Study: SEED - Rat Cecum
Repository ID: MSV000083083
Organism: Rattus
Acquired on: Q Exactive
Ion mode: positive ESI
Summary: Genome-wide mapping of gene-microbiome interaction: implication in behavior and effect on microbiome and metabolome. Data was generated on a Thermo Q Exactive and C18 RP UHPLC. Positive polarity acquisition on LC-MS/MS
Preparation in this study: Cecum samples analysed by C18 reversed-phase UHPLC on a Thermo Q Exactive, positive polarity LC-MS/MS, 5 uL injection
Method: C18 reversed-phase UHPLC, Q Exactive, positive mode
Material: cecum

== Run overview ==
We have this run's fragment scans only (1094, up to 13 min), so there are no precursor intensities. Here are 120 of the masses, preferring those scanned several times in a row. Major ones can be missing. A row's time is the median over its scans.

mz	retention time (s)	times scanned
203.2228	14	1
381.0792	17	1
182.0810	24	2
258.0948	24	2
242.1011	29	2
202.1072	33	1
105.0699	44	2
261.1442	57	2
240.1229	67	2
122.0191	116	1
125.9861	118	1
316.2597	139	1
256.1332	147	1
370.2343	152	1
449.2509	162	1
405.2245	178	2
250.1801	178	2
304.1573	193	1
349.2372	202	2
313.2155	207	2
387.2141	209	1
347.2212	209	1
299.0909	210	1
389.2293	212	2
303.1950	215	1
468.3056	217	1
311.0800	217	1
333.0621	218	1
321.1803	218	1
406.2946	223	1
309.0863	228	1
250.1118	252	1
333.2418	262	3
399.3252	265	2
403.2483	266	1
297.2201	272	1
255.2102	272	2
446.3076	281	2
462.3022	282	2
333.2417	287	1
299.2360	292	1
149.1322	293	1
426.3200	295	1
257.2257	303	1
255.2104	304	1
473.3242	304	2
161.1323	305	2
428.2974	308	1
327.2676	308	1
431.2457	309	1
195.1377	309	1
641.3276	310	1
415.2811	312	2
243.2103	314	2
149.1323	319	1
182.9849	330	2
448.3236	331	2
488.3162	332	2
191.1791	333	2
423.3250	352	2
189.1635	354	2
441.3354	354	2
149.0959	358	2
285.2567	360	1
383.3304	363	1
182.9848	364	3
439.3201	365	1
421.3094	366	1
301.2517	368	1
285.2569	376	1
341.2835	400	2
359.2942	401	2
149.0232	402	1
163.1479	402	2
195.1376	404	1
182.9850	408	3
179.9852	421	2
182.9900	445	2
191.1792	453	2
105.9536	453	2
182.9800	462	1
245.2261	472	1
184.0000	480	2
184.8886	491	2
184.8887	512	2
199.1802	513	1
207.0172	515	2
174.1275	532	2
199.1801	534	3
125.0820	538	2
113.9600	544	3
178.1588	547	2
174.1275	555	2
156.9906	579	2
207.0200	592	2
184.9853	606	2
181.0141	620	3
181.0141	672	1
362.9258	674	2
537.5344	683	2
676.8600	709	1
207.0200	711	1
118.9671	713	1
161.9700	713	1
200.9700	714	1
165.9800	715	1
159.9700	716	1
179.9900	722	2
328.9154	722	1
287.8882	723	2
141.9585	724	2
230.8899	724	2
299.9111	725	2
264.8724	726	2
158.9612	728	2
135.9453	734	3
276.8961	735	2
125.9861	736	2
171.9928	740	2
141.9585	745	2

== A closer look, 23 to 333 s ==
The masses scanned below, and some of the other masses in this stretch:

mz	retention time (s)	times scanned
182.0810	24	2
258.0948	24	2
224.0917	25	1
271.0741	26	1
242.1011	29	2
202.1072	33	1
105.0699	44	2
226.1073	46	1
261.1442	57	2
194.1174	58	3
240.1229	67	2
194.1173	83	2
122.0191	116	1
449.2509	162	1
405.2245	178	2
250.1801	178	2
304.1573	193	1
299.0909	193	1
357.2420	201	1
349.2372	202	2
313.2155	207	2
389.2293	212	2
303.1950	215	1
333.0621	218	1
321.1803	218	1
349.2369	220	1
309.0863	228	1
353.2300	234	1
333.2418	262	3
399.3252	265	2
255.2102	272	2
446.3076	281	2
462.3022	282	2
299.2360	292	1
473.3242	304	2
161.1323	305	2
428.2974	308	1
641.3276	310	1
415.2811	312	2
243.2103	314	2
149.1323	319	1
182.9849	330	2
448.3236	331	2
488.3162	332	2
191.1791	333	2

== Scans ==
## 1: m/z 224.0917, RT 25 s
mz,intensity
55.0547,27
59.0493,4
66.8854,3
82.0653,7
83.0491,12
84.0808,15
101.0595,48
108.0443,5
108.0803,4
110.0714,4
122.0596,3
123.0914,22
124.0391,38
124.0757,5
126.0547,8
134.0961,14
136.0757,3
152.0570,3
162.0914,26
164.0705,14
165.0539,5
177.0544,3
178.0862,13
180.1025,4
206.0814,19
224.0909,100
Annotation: Tentative composition C11H14NO4+. (p = 0.50).
Assigned peaks:
- 55.0547 C4H7+
- 59.0493 C3H7O+
- 82.0653 C5H8N+
- 83.0491 C5H7O+
- 84.0808 C5H10N+
- 101.0595 C5H9O2+
- 108.0443 C6H6NO+
- 108.0803 C7H10N+
- 122.0596 C7H8NO+
- 124.0391 C6H6NO2+
- 124.0757 C7H10NO+
- 126.0547 C6H8NO2+
- 134.0961 C9H12N+
- 136.0757 C8H10NO+
- 162.0914 C10H12NO+
- 164.0705 C9H10NO2+
- 165.0539 C9H9O3+
- 177.0544 C10H9O3+
- 178.0862 C10H12NO2+
- 180.1025 C10H14NO2+
- 206.0814 C11H12NO3+
- 224.0909 C11H14NO4+ (precursor)

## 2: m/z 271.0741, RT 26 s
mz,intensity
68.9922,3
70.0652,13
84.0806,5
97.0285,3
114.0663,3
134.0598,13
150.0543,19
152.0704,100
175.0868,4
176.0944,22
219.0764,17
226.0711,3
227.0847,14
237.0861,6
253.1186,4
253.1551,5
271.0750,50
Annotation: Tentative composition C11H15N2O4S+. (p = 0.72).
Ranked candidates for C11H14N2O4S [M+H]+:
- Cc1ncc(CO)c(C2NC(C(=O)O)CS2)c1O: 0.33
- none of these: 0.67
Assigned peaks:
- 70.0652 C4H8N+
- 84.0806 C5H10N+
- 134.0598 C8H8NO+
- 150.0543 C8H8NO2+
- 152.0704 C8H10NO2+
- 175.0868 C10H11N2O+
- 176.0944 C10H12N2O+•
- 219.0764 C11H11N2O3+
- 227.0847 C10H15N2O2S+
- 237.0861 C11H13N2O4+
- 271.0750 C11H15N2O4S+ (precursor)

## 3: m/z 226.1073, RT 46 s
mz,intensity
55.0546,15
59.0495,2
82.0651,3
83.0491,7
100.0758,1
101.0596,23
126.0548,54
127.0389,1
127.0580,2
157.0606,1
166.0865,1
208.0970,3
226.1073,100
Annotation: Tentative composition C11H16NO4+. (p = 0.63).
Ranked candidates for C11H15NO4 [M+H]+:
- 5-(3-hydroxy-2-methyl-4-oxo-1-pyridinyl)pentanoic acid, Cc1c(O)c(=O)ccn1CCCCC(=O)O: 0.35
- none of these: 0.65
Assigned peaks:
- 55.0546 C4H7+
- 82.0651 C5H8N+
- 83.0491 C5H7O+
- 101.0596 C5H9O2+
- 126.0548 C6H8NO2+
- 208.0970 C11H14NO3+
- 226.1073 C11H16NO4+ (precursor)

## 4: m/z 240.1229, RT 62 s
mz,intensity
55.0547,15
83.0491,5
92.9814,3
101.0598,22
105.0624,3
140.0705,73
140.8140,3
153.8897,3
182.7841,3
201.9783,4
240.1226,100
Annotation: Ion formula C12H18NO4+; adduct and structure open. (p = 0.99).
Ranked candidates for C12H17NO4 [M+H]+:
- CCc1c(O)c(=O)ccn1CCCCC(=O)O (in silico): 0.17
- none of these: 0.83
Assigned peaks:
- 55.0547 C4H7+
- 83.0491 C5H7O+
- 101.0598 C5H9O2+
- 140.0705 C7H10NO2+
- 240.1226 C12H18NO4+ (precursor)

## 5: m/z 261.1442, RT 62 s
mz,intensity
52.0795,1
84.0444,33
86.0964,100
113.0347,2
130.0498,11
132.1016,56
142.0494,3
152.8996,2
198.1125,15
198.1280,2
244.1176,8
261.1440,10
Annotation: [M+H]+ of gamma-Glutamylleucine (C11H20N2O5); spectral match. CC(C)CC(NC(=O)CCC(N)C(=O)O)C(=O)O Isomers are not excluded. Compound class: Carboxylic acids and derivatives.
Assigned peaks:
- 84.0444 C4H6NO+
- 86.0964 C5H12N+
- 130.0498 C5H8NO3+
- 132.1016 C6H14NO2+
- 142.0494 C6H8NO3+
- 198.1125 C10H16NO3+
- 244.1176 C11H18NO5+
- 261.1440 C11H21N2O5+ (precursor)

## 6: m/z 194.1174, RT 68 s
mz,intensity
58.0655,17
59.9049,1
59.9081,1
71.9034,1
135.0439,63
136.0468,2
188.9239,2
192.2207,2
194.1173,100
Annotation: Ion formula C11H16NO2+; adduct and structure open. (p = 0.99).
Ranked candidates for C11H16NO2 [M]+:
- (4-carboxyphenyl)methyl-trimethylazanium, C[N+](C)(C)Cc1ccc(C(=O)O)cc1: 0.15
- C[N+](C)(C)CC(=O)c1ccc(O)cc1 (in silico): 0.07
- none of these: 0.78
Assigned peaks:
- 58.0655 C3H8N+
- 135.0439 C8H7O2+
- 194.1173 C11H16NO2+ (precursor)

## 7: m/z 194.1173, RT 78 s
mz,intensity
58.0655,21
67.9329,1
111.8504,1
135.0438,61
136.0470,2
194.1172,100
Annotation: Ion C11H16NO2+, likely [M+H]+ of C11H15NO2; structure open. (p = 0.92).
Ranked candidates for C11H15NO2 [M+H]+:
- 1,3-Benzodioxolylbutanamine, CCC(N)Cc1ccc2c(c1)OCO2: 0.20
- 3-[[ethyl(methyl)amino]methyl]benzoic acid, CCN(C)Cc1cccc(C(=O)O)c1: 0.05
- none of these: 0.75
Assigned peaks:
- 58.0655 C3H8N+
- 135.0438 C8H7O2+
- 194.1172 C11H16NO2+ (precursor)

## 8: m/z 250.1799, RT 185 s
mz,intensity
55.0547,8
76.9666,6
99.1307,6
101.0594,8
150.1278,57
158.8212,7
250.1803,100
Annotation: Ion formula C15H24NO2+; adduct and structure open. (p = 0.98).
Assigned peaks:
- 55.0547 C4H7+
- 101.0594 C5H9O2+
- 150.1278 C10H16N+
- 250.1803 C15H24NO2+ (precursor)

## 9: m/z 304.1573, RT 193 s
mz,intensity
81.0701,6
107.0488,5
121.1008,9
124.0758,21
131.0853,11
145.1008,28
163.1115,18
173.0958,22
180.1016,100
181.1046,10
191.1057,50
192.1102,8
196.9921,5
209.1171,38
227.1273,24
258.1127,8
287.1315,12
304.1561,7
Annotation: Ion formula C14H26NO4S+; adduct and structure open. (p = 0.94).
Assigned peaks:
- 81.0701 C6H9+
- 107.0488 C7H7O+
- 121.1008 C9H13+
- 131.0853 C10H11+
- 145.1008 C11H13+
- 163.1115 C11H15O+
- 173.0958 C12H13O+
- 180.1016 C10H14NO2+
- 191.1057 C12H15O2+
- 209.1171 C12H17O3+
- 227.1273 C12H19O4+
- 287.1315 C14H23O4S+
- 304.1561 C14H26NO4S+ (precursor)

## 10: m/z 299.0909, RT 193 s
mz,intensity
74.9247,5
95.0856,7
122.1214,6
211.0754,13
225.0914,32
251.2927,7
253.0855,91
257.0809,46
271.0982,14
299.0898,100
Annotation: Ion formula C17H15O5+; adduct and structure open. (p = 1.00).
Assigned peaks:
- 211.0754 C14H11O2+
- 225.0914 C15H13O2+
- 253.0855 C16H13O3+
- 257.0809 C15H13O4+
- 299.0898 C17H15O5+ (precursor)

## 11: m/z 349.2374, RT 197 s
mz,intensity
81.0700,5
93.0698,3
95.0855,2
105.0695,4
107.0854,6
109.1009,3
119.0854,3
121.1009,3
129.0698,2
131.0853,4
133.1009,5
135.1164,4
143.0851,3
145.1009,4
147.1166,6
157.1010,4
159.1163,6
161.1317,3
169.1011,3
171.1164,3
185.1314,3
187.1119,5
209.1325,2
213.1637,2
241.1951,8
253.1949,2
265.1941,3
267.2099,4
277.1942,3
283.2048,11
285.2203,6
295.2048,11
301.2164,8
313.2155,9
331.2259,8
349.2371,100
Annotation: Tentatively Alfadolone, CC12CC(=O)C3C(CCC4CC(O)CCC43C)C1CCC2C(=O)CO (C21H32O4, [M+H]+). (p = 0.61). Class: Steroids and steroid derivatives.
Ranked candidates for C21H32O4 [M+H]+:
- Alfadolone, CC12CC(=O)C3C(CCC4CC(O)CCC43C)C1CCC2C(=O)CO: 0.61
- CC(=O)C1(O)CCC2C3CCC4CC(O)CCC4(C)C3C(=O)CC21C: 0.07
- CC12CCCCC1CCC1C2C2CC3(C(O)O2)C(C(=O)CO)CCC13: 0.05
- CC12CCC(O)CC1CCC1C2C(=O)CC2(C)C1CCC(=O)C2(C)O: 0.04
- none of these: 0.23
Assigned peaks:
- 81.0700 C6H9+
- 93.0698 C7H9+
- 95.0855 C7H11+
- 105.0695 C8H9+
- 107.0854 C8H11+
- 109.1009 C8H13+
- 119.0854 C9H11+
- 121.1009 C9H13+
- 129.0698 C10H9+
- 131.0853 C10H11+
- 133.1009 C10H13+
- 135.1164 C10H15+
- 143.0851 C11H11+
- 145.1009 C11H13+
- 147.1166 C11H15+
- 157.1010 C12H13+
- 159.1163 C12H15+
- 161.1317 C12H17+
- 169.1011 C13H13+
- 171.1164 C13H15+
- 185.1314 C14H17+
- 187.1119 C13H15O+
- 213.1637 C16H21+
- 241.1951 C18H25+
- 253.1949 C19H25+
- 265.1941 C20H25+
- 267.2099 C20H27+
- 277.1942 C21H25+
- 283.2048 C20H27O+
- 285.2203 C20H29O+
- 295.2048 C21H27O+
- 301.2164 C20H29O2+
- 313.2155 C21H29O2+
- 331.2259 C21H31O3+
- 349.2371 C21H33O4+ (precursor)

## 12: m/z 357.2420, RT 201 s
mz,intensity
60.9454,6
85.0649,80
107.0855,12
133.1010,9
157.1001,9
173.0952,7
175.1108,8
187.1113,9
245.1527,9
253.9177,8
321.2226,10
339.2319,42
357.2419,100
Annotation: Ion formula C23H33O3+; adduct and structure open. (p = 0.99). Class: Steroids and steroid derivatives.
Assigned peaks:
- 85.0649 C5H9O+
- 107.0855 C8H11+
- 133.1010 C10H13+
- 157.1001 C12H13+
- 173.0952 C12H13O+
- 175.1108 C12H15O+
- 187.1113 C13H15O+
- 245.1527 C16H21O2+
- 339.2319 C23H31O2+
- 357.2419 C23H33O3+ (precursor)

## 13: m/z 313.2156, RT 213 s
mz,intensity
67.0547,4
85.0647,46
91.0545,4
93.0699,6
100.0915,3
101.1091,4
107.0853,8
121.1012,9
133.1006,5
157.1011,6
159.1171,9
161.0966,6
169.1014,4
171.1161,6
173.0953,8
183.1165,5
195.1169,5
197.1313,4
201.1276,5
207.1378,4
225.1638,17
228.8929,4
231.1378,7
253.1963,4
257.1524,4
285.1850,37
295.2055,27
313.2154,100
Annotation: This mass peaks at the same time as that of scan 11, and together they fit one molecule, C21H32O4, as [M+H]+ there and [M+H-2H2O]+ here. That would make the ion C21H29O2+.
Assigned peaks:
- 67.0547 C5H7+
- 85.0647 C5H9O+
- 91.0545 C7H7+
- 93.0699 C7H9+
- 107.0853 C8H11+
- 121.1012 C9H13+
- 133.1006 C10H13+
- 157.1011 C12H13+
- 159.1171 C12H15+
- 161.0966 C11H13O+
- 169.1014 C13H13+
- 171.1161 C13H15+
- 173.0953 C12H13O+
- 183.1165 C14H15+
- 195.1169 C15H15+
- 197.1313 C15H17+
- 201.1276 C14H17O+
- 207.1378 C13H19O2+
- 225.1638 C17H21+
- 231.1378 C15H19O2+
- 257.1524 C17H21O2+
- 285.1850 C19H25O2+
- 295.2055 C21H27O+
- 313.2154 C21H29O2+ (precursor)

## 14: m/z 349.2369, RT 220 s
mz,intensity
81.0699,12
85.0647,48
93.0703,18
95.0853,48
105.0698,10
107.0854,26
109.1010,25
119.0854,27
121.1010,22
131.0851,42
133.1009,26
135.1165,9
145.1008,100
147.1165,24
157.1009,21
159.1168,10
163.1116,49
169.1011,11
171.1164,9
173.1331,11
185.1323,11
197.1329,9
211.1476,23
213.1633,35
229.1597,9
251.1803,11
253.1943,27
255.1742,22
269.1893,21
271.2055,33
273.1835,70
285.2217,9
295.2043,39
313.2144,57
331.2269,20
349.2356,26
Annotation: Ion C21H33O4+, likely [M+H]+ of C21H32O4; structure open. (p = 0.94).
Ranked candidates for C21H32O4 [M+H]+:
- CC(=O)C1CCC2(O)C1(C)CCC1C34CCC(O)CC3CCC12OC4: 0.06
- CC(=O)C1(O)CCC2C3CCC4CC(O)CCC4(C)C3C(=O)CC21C: 0.05
- Alfadolone, CC12CC(=O)C3C(CCC4CC(O)CCC43C)C1CCC2C(=O)CO: 0.04
- CC(=O)C1CCC2C3CCC4CC(O)C(O)CC4(C)C3C(=O)CC12C: 0.03
- none of these: 0.82
Assigned peaks:
- 81.0699 C6H9+
- 85.0647 C5H9O+
- 93.0703 C7H9+
- 95.0853 C7H11+
- 105.0698 C8H9+
- 107.0854 C8H11+
- 109.1010 C8H13+
- 119.0854 C9H11+
- 121.1010 C9H13+
- 131.0851 C10H11+
- 133.1009 C10H13+
- 135.1165 C10H15+
- 145.1008 C11H13+
- 147.1165 C11H15+
- 157.1009 C12H13+
- 159.1168 C12H15+
- 163.1116 C11H15O+
- 169.1011 C13H13+
- 171.1164 C13H15+
- 173.1331 C13H17+
- 185.1323 C14H17+
- 213.1633 C16H21+
- 253.1943 C19H25+
- 255.1742 C18H23O+
- 269.1893 C19H25O+
- 271.2055 C19H27O+
- 285.2217 C20H29O+
- 295.2043 C21H27O+
- 331.2269 C21H31O3+
- 349.2356 C21H33O4+ (precursor)

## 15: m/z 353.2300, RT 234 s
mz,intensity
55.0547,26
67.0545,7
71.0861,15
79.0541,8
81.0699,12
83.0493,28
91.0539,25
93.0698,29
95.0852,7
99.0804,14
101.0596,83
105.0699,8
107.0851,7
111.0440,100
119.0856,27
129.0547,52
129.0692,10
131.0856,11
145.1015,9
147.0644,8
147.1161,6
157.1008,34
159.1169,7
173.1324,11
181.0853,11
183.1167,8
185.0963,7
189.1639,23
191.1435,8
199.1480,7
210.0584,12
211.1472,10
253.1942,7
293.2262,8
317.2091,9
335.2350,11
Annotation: Ion formula C20H33O5+; adduct and structure open. (p = 1.00).
Assigned peaks:
- 55.0547 C4H7+
- 67.0545 C5H7+
- 71.0861 C5H11+
- 79.0541 C6H7+
- 81.0699 C6H9+
- 83.0493 C5H7O+
- 91.0539 C7H7+
- 93.0698 C7H9+
- 95.0852 C7H11+
- 99.0804 C6H11O+
- 101.0596 C5H9O2+
- 105.0699 C8H9+
- 107.0851 C8H11+
- 111.0440 C6H7O2+
- 119.0856 C9H11+
- 129.0547 C6H9O3+
- 129.0692 C10H9+
- 131.0856 C10H11+
- 145.1015 C11H13+
- 147.0644 C6H11O4+
- 147.1161 C11H15+
- 157.1008 C12H13+
- 159.1169 C12H15+
- 173.1324 C13H17+
- 181.0853 C10H13O3+
- 183.1167 C14H15+
- 185.0963 C13H13O+
- 189.1639 C14H21+
- 191.1435 C13H19O+
- 253.1942 C19H25+

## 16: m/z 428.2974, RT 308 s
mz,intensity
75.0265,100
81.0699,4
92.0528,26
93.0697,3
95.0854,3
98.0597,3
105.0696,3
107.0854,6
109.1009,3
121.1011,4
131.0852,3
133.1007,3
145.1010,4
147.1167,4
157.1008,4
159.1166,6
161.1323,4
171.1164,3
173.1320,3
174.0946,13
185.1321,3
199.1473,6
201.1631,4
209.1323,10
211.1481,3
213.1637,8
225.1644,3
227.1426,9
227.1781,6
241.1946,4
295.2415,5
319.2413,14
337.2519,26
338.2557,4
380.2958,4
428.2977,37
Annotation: Tentative composition C27H42NOS+. (p = 0.51).
Ranked candidates for C27H45NO3S [M+H-2H2O]+:
- CSCCNC(=O)CCC(C)C1CCC2C3C=CC4CC(O)CCC4(C)C3CC(O)C12C (in silico): 0.19
- none of these: 0.81
Assigned peaks:
- 75.0265 C3H7S+
- 81.0699 C6H9+
- 92.0528 C3H10NS+
- 107.0854 C8H11+
- 147.1167 C11H15+
- 157.1008 C12H13+
- 159.1166 C12H15+
- 161.1323 C12H17+
- 174.0946 C8H16NOS+
- 199.1473 C15H19+
- 201.1631 C15H21+
- 209.1323 C16H17+
- 213.1637 C16H21+
- 227.1426 C16H19O+
- 241.1946 C18H25+
- 295.2415 C22H31+
- 319.2413 C24H31+
- 337.2519 C24H33O+
- 428.2977 C27H42NOS+ (precursor)

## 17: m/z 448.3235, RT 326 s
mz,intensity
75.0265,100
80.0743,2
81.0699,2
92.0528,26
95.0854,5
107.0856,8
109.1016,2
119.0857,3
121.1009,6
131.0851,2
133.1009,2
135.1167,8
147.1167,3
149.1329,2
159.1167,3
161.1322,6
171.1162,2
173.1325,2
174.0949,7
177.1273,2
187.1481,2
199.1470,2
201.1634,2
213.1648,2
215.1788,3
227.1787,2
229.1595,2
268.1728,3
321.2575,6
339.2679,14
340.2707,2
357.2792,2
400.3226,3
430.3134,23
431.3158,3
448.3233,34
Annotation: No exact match. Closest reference: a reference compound, CSCCNC1CCC2(C)C(C1)CC(O)C1C2CC(O)C2(C)C(C(C)CCC(=O)O)CCC12 ([M+H]+ 482.3299), shifted by -34.0055 (-H2O2). So [M+H]+ of C27H45NO2S. Treat the relationship as a lead only.
Assigned peaks:
- 75.0265 C3H7S+
- 81.0699 C6H9+
- 92.0528 C3H10NS+
- 95.0854 C7H11+
- 107.0856 C8H11+
- 109.1016 C8H13+
- 119.0857 C9H11+
- 121.1009 C9H13+
- 131.0851 C10H11+
- 133.1009 C10H13+
- 135.1167 C10H15+
- 147.1167 C11H15+
- 149.1329 C11H17+
- 159.1167 C12H15+
- 161.1322 C12H17+
- 171.1162 C13H15+
- 173.1325 C13H17+
- 187.1481 C14H19+
- 199.1470 C15H19+
- 201.1634 C15H21+
- 227.1787 C17H23+
- 321.2575 C24H33+
- 430.3134 C27H44NOS+
- 448.3233 C27H46NO2S+ (precursor)

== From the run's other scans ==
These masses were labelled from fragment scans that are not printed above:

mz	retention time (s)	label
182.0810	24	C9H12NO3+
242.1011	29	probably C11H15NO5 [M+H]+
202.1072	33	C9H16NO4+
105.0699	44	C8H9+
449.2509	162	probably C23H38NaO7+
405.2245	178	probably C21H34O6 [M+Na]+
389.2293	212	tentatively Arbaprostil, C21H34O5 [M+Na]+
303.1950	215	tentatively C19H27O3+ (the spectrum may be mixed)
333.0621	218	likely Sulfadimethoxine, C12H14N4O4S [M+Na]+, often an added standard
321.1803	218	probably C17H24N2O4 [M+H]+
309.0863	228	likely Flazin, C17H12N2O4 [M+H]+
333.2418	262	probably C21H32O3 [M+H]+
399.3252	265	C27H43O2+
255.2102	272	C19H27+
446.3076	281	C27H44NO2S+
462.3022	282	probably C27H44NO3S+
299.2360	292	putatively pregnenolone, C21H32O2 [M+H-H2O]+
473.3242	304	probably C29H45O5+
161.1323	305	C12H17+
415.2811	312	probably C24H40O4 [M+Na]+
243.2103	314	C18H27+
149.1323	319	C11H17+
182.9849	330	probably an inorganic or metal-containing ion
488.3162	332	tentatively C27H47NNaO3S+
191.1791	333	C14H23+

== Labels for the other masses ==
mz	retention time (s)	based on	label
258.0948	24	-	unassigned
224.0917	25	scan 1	tentatively C11H14NO4+
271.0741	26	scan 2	tentatively C11H15N2O4S+
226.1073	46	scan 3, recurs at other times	tentatively C11H16NO4+ (perhaps background, or a peak's tail)
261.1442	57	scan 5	putatively gamma-Glutamylleucine or an isomer, C11H20N2O5 [M+H]+
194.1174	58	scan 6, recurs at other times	C11H16NO2+ (perhaps background, or a peak's tail)
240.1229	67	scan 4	C12H18NO4+
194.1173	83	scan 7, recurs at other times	probably C11H15NO2 [M+H]+ (perhaps background, or a peak's tail)
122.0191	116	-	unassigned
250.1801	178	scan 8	C15H24NO2+
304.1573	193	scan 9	C14H26NO4S+
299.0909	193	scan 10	C17H15O5+
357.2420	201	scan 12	C23H33O3+
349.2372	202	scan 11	tentatively Alfadolone, C21H32O4 [M+H]+
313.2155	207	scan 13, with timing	probably [M+H-2H2O]+ of the molecule that gives 349.2372 (tentatively Alfadolone)
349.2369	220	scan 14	probably C21H32O4 [M+H]+
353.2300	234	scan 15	C20H33O5+
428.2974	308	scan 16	tentatively C27H42NOS+
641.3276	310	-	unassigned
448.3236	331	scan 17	probably C27H45NO2S [M+H]+

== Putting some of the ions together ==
- At 202 s, 2 masses probably come from one molecule, tentatively Alfadolone (C21H32O4): 349.2372 [M+H]+ and 313.2155 [M+H-2H2O]+.